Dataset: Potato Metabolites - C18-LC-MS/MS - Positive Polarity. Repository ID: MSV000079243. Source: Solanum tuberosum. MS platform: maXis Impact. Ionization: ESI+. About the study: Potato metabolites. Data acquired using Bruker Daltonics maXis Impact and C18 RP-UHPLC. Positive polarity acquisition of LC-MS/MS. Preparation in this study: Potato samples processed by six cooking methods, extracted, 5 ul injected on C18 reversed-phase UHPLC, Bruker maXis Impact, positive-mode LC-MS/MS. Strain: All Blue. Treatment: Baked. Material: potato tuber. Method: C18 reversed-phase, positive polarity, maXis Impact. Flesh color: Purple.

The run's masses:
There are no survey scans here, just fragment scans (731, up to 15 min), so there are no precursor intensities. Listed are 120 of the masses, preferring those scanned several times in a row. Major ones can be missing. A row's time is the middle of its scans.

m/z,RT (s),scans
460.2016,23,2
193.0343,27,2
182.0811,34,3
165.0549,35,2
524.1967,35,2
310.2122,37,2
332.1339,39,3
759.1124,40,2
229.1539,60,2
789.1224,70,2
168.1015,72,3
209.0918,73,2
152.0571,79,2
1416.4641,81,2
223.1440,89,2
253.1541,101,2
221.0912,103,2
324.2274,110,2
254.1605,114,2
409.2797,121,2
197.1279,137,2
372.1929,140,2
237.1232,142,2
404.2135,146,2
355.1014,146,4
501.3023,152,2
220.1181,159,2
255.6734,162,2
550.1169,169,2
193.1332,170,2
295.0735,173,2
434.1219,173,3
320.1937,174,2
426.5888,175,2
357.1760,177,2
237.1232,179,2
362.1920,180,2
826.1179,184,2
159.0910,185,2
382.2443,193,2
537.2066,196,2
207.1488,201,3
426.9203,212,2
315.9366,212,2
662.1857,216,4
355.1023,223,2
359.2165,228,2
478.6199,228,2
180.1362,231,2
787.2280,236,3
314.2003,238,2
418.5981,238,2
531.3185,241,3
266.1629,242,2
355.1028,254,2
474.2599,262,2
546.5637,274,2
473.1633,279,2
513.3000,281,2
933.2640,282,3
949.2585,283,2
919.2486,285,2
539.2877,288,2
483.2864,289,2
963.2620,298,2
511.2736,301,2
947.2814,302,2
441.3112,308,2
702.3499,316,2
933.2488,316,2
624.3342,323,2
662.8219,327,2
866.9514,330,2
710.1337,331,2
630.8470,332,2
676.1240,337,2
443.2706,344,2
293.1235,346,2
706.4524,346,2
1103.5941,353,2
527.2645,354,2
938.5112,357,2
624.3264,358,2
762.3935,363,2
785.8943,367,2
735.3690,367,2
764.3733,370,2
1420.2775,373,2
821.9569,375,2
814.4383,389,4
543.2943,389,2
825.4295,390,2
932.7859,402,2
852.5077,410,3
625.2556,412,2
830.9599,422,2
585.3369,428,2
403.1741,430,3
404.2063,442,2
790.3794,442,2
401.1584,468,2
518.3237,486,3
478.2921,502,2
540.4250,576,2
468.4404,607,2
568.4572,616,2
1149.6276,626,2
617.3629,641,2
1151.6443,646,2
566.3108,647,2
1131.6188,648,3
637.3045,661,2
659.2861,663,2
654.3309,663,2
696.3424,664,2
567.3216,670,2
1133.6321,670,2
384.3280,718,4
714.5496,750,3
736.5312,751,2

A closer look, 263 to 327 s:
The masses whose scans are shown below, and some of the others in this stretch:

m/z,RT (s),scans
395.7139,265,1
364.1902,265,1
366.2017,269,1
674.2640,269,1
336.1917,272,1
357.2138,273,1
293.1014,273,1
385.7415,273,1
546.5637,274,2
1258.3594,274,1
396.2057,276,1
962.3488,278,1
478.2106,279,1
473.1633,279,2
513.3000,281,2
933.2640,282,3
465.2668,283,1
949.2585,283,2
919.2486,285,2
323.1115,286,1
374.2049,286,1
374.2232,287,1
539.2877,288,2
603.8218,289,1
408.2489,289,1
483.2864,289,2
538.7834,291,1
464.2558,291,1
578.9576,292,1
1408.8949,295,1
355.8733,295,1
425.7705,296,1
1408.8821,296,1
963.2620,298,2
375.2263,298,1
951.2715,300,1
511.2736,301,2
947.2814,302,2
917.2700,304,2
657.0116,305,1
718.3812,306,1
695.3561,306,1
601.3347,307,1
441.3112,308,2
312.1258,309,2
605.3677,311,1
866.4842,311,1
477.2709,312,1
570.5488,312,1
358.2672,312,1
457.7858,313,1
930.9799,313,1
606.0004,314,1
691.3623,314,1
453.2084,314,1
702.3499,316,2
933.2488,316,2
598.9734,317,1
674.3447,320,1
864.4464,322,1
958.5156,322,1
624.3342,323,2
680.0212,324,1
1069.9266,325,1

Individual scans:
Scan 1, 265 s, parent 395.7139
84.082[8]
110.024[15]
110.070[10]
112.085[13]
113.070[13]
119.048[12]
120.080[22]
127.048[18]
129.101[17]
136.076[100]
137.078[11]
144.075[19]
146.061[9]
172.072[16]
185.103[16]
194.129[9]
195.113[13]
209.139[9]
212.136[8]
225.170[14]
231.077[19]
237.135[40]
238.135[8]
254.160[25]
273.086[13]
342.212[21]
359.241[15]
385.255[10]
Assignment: Small ions: 110.024 C5H4NO2+, 84.082 C5H10N+. Formula: undetermined. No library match.

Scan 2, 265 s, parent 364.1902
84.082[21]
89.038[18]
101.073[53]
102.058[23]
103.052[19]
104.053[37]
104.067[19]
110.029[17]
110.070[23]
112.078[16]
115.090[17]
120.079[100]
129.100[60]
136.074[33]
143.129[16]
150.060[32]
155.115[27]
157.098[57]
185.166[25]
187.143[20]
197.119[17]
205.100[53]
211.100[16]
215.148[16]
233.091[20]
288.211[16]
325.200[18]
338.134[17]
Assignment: Likely formula C15H29N3O5S ([M+H]+, ion C15H30N3O5S+). This scan alone may not settle the call.
Annotated peaks: 211.100: C8H19O4S+; 205.100: C8H17N2O2S+; 197.119: C11H17O3+; 187.143: C9H19N2O2+; 185.166: C10H21N2O+; 157.098: C7H13N2O2+; 136.074: C8H10NO+; 110.070: C5H8N3+; 110.029: C2H8NO2S+; 104.053: C4H10NS+; 89.038: C7H5+; 84.082: C5H10N+

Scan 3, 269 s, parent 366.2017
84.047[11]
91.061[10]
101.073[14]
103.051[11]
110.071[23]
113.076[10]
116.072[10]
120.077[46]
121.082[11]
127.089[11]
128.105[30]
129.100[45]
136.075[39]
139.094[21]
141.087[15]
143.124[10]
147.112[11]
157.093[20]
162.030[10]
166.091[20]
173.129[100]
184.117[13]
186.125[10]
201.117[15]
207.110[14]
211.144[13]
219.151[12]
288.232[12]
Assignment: Likely formula C18H27N3O5 ([M+H]+, ion C18H28N3O5+).
Annotated peaks: 219.151: C13H19N2O+; 211.144: C11H19N2O2+; 173.129: C8H17N2O2+; 162.030: C7H4N3O2+; 147.112: C6H15N2O2+; 136.075: C8H10NO+; 128.105: C7H14NO+; 110.071: C5H8N3+; 103.051: C3H7N2O2+
Candidates for C18H27N3O5 [M+H]+, with the chance of each: Thr-Val-Phe, CC(C)C(NC(=O)C(N)C(C)O)C(=O)NC(Cc1ccccc1)C(=O)O: 14%; Ser-Leu-Phe, CC(C)CC(NC(=O)C(N)CO)C(=O)NC(Cc1ccccc1)C(=O)O: 12%; Leu-Ser-Phe, CC(C)CC(N)C(=O)NC(CO)C(=O)NC(Cc1ccccc1)C(=O)O: 10%; Val-Thr-Phe, CC(C)C(N)C(=O)NC(C(=O)NC(Cc1ccccc1)C(=O)O)C(C)O: 5%; Ser-Ile-Phe, CCC(C)C(NC(=O)C(N)CO)C(=O)NC(Cc1ccccc1)C(=O)O: 4%; something else: 55%

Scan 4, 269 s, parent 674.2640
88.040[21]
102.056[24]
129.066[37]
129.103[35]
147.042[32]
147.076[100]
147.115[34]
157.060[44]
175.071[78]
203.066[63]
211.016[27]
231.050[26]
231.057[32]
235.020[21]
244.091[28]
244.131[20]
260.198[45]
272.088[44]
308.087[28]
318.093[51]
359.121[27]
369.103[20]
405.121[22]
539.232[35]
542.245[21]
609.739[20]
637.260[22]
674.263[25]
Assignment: Small ions: 102.056 C4H8NO2+, 88.040 C3H6NO2+. Formula: undetermined. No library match.

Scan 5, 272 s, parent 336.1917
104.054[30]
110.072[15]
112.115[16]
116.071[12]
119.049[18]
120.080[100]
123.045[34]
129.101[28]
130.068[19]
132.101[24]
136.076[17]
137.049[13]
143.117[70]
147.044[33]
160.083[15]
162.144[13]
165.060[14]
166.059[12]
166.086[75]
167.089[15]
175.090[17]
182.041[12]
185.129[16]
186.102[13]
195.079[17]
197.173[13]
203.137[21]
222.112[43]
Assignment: Best ion formula, uncertain: C17H26N3O4+.
Annotated peaks: 222.112: C12H16NO3+; 203.137: C9H19N2O3+; 195.079: C14H11O+; 186.102: C11H12N3+; 185.129: C9H17N2O2+; 166.086: C9H12NO2+; 166.059: C7H8N3O2+; 147.044: C9H7O2+; 143.117: C7H15N2O+; 136.076: C8H10NO+; 132.101: C6H14NO2+; 123.045: C7H7O2+; 119.049: C8H7O+; 116.071: C5H10NO2+; 110.072: C5H8N3+
Candidates for C17H25N3O4 [M+H]+, with the chance of each: Gly-Leu-Phe, CC(C)CC(NC(=O)CN)C(=O)NC(Cc1ccccc1)C(=O)O: 22%; Leu-Gly-Phe, CC(C)CC(N)C(=O)NCC(=O)NC(Cc1ccccc1)C(=O)O: 5%; Gly-Ile-Phe, CCC(C)C(NC(=O)CN)C(=O)NC(Cc1ccccc1)C(=O)O: 3%; something else: 70%

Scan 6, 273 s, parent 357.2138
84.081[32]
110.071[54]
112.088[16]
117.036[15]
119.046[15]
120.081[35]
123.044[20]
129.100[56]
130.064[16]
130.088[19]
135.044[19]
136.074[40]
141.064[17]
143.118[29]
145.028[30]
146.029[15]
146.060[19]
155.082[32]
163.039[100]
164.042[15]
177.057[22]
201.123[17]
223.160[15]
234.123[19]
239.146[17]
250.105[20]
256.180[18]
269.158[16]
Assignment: Small ions: 84.081 C5H10N+. Formula: undetermined. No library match.

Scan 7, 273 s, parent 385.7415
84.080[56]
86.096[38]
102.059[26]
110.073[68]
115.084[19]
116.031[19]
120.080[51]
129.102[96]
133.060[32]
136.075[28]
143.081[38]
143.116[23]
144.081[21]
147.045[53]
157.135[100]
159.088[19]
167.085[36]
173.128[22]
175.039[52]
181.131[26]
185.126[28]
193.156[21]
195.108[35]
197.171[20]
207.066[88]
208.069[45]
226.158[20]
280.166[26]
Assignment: Small ions: 157.135 C8H17N2O+, 144.081 C10H10N+, 86.096 C5H12N+, 84.080 C5H10N+. Formula: undetermined. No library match.

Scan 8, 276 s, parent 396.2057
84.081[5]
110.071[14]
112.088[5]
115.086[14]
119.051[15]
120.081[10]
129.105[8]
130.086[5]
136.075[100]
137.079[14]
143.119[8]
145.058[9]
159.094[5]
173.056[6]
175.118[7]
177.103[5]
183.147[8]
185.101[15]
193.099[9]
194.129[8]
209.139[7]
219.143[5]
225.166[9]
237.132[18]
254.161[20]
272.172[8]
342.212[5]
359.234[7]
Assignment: Small ions: 143.119 C7H15N2O+, 115.086 C5H11N2O+, 84.081 C5H10N+. Formula: undetermined. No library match.

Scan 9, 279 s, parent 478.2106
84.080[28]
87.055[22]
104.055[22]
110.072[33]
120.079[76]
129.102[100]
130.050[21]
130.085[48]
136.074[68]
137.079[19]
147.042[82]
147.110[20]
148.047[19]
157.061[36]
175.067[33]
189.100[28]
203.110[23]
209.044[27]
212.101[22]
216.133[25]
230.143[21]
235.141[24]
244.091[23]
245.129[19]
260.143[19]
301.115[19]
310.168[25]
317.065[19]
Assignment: Small ions: 87.055 C3H7N2O+, 84.080 C5H10N+. Formula: undetermined. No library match.

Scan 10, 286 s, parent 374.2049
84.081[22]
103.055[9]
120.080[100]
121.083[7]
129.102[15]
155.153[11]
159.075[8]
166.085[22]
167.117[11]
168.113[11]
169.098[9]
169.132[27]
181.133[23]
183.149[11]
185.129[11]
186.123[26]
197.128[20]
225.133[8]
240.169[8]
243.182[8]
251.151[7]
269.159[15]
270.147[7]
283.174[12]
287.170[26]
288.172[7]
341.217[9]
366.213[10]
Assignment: Small ions: 155.153 C9H19N2+, 103.055 C8H7+, 84.081 C5H10N+. Formula: undetermined. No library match.

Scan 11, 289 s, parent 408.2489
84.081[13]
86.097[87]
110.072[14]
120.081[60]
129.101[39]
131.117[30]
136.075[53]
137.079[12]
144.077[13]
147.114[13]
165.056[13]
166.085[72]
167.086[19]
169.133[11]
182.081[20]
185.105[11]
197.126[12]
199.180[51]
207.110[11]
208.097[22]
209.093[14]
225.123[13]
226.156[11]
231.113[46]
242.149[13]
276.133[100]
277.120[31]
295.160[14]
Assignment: Tentatively Leu-Ile-Tyr, CCC(C)C(NC(=O)C(N)CC(C)C)C(=O)NC(Cc1ccc(O)cc1)C(=O)O or a related isomer (C21H33N3O5, [M+H]+).
Annotated peaks: 277.120: C14H17N2O4+; 276.133: C14H18N3O3+; 242.149: C11H20N3O3+; 231.113: C13H15N2O2+; 226.156: C11H20N3O2+; 225.123: C11H17N2O3+; 209.093: C10H13N2O3+; 208.097: C11H14NO3+; 199.180: C11H23N2O+; 182.081: C9H12NO3+; 169.133: C9H17N2O+; 167.086: C13H11+; 166.085: C9H12NO2+; 165.056: C9H9O3+; 147.114: C6H15N2O2+; 144.077: C5H10N3O2+; 136.075: C8H10NO+; 131.117: C6H15N2O+; 110.072: C5H8N3+; 86.097: C5H12N+; 84.081: C5H10N+

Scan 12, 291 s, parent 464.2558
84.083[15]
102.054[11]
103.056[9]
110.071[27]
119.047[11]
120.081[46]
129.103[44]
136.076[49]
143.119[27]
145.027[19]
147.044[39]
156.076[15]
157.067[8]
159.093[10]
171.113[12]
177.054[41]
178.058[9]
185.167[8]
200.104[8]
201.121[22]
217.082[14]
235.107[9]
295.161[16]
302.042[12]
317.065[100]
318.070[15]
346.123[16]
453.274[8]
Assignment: Small ions: 102.054 C4H8NO2+. Formula: undetermined. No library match.

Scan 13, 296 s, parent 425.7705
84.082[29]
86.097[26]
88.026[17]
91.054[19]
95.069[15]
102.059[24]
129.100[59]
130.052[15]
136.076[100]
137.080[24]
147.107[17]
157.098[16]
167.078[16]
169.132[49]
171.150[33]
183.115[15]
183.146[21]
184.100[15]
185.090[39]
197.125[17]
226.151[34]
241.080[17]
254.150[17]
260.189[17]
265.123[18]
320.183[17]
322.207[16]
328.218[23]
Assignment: Small ions: 86.097 C5H12N+, 84.082 C5H10N+. Formula: undetermined. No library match.

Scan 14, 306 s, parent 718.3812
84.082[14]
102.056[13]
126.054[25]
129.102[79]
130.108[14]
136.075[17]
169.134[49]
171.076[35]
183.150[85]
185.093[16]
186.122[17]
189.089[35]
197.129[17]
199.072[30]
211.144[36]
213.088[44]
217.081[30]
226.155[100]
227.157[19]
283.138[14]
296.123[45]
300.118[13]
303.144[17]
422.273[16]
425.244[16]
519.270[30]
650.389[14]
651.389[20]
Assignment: Small ions: 102.056 C4H8NO2+, 84.082 C5H10N+. Formula: undetermined. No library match.

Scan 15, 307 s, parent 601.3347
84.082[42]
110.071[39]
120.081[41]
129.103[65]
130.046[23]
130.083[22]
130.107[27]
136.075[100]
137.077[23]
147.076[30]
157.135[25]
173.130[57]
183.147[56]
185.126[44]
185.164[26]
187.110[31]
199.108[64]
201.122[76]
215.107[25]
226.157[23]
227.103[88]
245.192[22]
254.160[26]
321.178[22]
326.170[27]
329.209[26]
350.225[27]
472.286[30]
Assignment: Small ions: 157.135 C8H17N2O+, 84.082 C5H10N+. Formula: undetermined. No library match.

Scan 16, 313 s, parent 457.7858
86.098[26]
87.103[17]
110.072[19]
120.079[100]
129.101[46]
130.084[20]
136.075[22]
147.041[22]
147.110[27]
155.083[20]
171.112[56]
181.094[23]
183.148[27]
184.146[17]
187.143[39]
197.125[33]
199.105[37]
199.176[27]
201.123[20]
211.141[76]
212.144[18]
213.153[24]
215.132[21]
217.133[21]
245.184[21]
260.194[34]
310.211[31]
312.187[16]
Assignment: Formula: undetermined. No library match.

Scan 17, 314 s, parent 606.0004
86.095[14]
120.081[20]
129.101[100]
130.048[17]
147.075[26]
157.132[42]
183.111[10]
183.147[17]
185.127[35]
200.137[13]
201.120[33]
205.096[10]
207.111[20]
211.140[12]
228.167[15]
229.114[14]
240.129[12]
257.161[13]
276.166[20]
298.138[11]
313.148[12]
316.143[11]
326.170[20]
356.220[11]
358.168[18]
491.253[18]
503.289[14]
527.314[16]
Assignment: Small ions: 147.075 C5H11N2O3+, 86.095 C5H12N+. Formula: undetermined. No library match.

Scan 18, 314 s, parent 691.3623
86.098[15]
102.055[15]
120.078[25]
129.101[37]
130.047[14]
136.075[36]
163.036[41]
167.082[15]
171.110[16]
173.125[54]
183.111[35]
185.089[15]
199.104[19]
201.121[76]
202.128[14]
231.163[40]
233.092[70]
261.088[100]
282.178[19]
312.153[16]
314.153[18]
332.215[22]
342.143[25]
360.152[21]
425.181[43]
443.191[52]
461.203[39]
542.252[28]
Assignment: Small ions: 102.055 C4H8NO2+, 86.098 C5H12N+. Formula: undetermined. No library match.

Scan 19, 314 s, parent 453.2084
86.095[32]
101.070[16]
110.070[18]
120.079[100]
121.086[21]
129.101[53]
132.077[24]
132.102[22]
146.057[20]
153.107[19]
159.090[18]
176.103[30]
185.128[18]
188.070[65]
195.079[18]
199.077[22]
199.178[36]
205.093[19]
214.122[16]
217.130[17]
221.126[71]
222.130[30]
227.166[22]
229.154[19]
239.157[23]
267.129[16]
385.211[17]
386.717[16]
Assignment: Tentatively CC(O)C(N)C(=O)NC(Cc1ccccc1)C(=O)NC(Cc1c[nH]c2ccccc12)C(=O)O or a related isomer (C24H28N4O5, [M+H]+). This scan alone may not settle the call.
Annotated peaks: 385.211: C22H29N2O4+ (C2N2O lost); 229.154: C11H21N2O3+; 217.130: C8H17N4O3+; 214.122: C14H16NO+; 205.093: C6H13N4O4+; 188.070: C11H10NO2+; 185.128: C9H17N2O2+; 176.103: C6H14N3O3+; 159.090: C10H11N2+; 146.057: C4H8N3O3+; 132.102: C6H14NO2+; 132.077: C4H10N3O2+; 121.086: C5H13O3+; 110.070: C5H8N3+; 101.070: C4H9N2O+; 86.095: C5H12N+

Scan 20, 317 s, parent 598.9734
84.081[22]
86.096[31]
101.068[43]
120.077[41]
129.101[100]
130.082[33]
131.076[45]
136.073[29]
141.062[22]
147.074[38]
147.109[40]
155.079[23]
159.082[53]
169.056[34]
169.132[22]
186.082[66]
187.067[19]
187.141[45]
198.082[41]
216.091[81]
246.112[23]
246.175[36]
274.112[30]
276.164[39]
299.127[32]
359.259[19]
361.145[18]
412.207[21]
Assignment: Small ions: 86.096 C5H12N+, 84.081 C5H10N+. Formula: undetermined. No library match.

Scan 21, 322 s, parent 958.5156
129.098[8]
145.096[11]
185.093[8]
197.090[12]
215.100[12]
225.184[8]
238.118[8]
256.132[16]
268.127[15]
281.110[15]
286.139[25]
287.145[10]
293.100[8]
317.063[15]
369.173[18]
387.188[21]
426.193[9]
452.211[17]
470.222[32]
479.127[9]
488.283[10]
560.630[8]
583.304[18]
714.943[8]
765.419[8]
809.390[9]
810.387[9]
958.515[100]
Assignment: Small ions: 145.096 C6H13N2O2+. Formula: undetermined. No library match.

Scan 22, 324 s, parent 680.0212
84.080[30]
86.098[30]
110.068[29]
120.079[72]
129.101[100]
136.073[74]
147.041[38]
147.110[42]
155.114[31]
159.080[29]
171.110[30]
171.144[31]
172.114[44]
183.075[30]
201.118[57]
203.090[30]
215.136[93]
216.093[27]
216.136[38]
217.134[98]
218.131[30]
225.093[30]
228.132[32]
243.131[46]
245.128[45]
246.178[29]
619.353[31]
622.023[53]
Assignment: Small ions: 86.098 C5H12N+, 84.080 C5H10N+. Formula: undetermined. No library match.

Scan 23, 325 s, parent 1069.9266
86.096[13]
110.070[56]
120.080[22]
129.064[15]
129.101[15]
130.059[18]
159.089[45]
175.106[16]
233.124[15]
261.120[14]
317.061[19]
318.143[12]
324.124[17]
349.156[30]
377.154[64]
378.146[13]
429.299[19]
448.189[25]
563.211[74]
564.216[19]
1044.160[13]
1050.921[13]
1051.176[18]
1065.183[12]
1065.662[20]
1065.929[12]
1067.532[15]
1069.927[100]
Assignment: Small ions: 86.096 C5H12N+. Formula: undetermined. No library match.

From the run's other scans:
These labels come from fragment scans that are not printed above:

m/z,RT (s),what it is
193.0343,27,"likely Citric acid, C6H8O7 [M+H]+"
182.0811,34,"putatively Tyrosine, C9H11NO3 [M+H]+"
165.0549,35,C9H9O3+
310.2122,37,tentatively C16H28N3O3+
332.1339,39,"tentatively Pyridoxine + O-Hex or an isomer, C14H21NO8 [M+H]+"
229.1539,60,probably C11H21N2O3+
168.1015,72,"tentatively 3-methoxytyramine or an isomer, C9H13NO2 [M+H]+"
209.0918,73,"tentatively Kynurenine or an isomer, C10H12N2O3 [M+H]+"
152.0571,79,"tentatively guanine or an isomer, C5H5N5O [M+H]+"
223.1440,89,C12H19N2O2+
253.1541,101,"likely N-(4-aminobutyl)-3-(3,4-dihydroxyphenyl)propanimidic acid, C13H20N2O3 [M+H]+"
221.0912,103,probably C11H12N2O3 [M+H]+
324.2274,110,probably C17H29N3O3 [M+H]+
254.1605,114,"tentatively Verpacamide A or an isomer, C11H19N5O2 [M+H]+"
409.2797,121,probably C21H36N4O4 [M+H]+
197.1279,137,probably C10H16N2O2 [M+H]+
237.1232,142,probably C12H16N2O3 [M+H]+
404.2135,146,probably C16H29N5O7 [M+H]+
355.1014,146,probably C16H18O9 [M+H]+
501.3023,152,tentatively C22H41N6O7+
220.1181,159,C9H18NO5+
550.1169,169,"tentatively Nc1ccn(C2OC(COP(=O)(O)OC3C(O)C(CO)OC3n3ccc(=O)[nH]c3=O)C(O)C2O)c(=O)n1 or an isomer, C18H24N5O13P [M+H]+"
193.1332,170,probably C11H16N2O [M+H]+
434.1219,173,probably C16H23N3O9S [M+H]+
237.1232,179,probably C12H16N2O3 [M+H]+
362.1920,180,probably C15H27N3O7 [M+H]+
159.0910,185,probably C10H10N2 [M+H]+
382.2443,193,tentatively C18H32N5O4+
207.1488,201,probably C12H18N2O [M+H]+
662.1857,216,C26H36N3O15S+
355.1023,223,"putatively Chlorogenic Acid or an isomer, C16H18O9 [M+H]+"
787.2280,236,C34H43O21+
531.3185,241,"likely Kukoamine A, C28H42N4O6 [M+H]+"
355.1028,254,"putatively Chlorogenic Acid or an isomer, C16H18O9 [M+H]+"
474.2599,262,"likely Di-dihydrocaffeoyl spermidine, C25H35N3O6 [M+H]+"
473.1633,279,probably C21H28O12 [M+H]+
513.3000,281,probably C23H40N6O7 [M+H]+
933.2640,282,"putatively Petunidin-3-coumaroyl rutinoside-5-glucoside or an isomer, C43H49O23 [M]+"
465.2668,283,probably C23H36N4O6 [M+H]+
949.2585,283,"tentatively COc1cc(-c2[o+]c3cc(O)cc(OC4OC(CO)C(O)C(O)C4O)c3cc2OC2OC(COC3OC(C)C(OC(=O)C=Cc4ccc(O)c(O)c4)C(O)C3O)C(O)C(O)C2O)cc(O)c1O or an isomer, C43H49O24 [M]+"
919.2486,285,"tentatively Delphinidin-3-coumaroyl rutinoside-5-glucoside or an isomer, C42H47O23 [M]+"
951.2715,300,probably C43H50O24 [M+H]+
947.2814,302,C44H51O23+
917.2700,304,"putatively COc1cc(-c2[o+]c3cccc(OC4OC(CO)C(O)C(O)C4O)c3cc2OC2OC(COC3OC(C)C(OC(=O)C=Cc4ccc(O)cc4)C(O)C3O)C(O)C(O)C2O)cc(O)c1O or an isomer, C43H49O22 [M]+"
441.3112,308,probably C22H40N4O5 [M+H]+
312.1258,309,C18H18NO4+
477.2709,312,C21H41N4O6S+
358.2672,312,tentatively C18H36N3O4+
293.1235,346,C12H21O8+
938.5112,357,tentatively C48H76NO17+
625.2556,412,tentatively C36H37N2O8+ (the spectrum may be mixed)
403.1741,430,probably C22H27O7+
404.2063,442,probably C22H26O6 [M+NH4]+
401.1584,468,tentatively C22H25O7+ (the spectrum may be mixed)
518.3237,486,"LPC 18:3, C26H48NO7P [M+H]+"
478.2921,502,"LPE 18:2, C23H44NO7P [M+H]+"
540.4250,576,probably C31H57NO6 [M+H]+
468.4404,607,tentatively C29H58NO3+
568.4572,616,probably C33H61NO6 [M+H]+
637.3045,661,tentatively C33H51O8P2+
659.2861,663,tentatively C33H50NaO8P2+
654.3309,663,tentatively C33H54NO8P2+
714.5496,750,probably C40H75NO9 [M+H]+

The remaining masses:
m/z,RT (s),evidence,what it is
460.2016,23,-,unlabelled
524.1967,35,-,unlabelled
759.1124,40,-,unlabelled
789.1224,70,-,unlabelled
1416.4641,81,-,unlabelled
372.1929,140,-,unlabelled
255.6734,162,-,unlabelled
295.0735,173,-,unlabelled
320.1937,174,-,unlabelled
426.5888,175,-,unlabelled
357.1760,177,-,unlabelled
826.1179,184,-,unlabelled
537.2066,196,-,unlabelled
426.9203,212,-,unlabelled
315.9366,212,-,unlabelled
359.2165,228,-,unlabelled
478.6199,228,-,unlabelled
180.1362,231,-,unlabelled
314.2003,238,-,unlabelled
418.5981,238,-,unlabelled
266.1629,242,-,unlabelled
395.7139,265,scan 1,unlabelled
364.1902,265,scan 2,probably C15H29N3O5S [M+H]+
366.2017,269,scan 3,probably C18H27N3O5 [M+H]+
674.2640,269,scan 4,unlabelled
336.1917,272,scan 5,tentatively C17H26N3O4+
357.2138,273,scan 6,unlabelled
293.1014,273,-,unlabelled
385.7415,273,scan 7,unlabelled
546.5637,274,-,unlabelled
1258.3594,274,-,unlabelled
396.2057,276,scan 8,unlabelled
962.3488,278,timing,probably [2M+NH4]+ of the molecule that gives 473.1633 (C21H28O12)
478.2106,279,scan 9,unlabelled
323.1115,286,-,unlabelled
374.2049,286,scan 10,unlabelled
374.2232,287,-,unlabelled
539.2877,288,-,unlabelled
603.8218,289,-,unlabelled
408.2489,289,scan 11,"tentatively Leu-Ile-Tyr or an isomer, C21H33N3O5 [M+H]+"
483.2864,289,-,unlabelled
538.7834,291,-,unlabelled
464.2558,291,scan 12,unlabelled
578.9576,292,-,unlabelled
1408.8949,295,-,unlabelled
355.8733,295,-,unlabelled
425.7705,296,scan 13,unlabelled
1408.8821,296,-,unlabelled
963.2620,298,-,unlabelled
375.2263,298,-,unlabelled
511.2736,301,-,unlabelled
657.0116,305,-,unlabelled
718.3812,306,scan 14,unlabelled
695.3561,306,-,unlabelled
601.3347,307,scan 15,unlabelled
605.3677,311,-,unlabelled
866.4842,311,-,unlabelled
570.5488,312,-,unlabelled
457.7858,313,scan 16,unlabelled
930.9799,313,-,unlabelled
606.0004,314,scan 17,unlabelled
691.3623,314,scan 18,unlabelled
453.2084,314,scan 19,"tentatively CC(O)C(N)C(=O)NC(Cc1ccccc1)C(=O)NC(Cc1c[nH]c2ccccc12)C(=O)O or an isomer, C24H28N4O5 [M+H]+"
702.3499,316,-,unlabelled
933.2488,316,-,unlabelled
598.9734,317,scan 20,unlabelled
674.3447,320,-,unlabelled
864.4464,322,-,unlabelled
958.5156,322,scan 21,unlabelled
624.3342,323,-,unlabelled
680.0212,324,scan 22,unlabelled
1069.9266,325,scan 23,unlabelled
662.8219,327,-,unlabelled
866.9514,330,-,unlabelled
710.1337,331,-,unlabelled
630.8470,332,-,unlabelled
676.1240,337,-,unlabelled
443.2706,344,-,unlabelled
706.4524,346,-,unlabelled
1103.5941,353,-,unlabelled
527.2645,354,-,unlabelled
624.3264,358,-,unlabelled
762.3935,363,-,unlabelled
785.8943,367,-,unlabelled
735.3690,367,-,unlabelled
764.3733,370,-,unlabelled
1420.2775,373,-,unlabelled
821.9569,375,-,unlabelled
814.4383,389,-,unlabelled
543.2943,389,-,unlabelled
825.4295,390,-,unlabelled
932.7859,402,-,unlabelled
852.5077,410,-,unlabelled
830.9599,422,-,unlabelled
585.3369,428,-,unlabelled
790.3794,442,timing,probably [2M+NH4]+ of the molecule that gives 404.2063 (C22H26O6)
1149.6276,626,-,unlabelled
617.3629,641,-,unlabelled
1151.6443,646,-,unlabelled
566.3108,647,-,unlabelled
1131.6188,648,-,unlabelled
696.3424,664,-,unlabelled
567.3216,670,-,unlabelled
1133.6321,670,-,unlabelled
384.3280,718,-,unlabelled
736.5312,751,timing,probably [M+Na]+ of the molecule that gives 714.5496 (C40H75NO9)

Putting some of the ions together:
- At 279 s, 2 masses probably come from one molecule, C21H28O12: 473.1633 [M+H]+ and 962.3488 [2M+NH4]+.
- At 442 s, 2 masses probably come from one molecule, C22H26O6: 404.2063 [M+NH4]+ and 790.3794 [2M+NH4]+.
- At 750 s, 2 masses probably come from one molecule, C40H75NO9: 714.5496 [M+H]+ and 736.5312 [M+Na]+.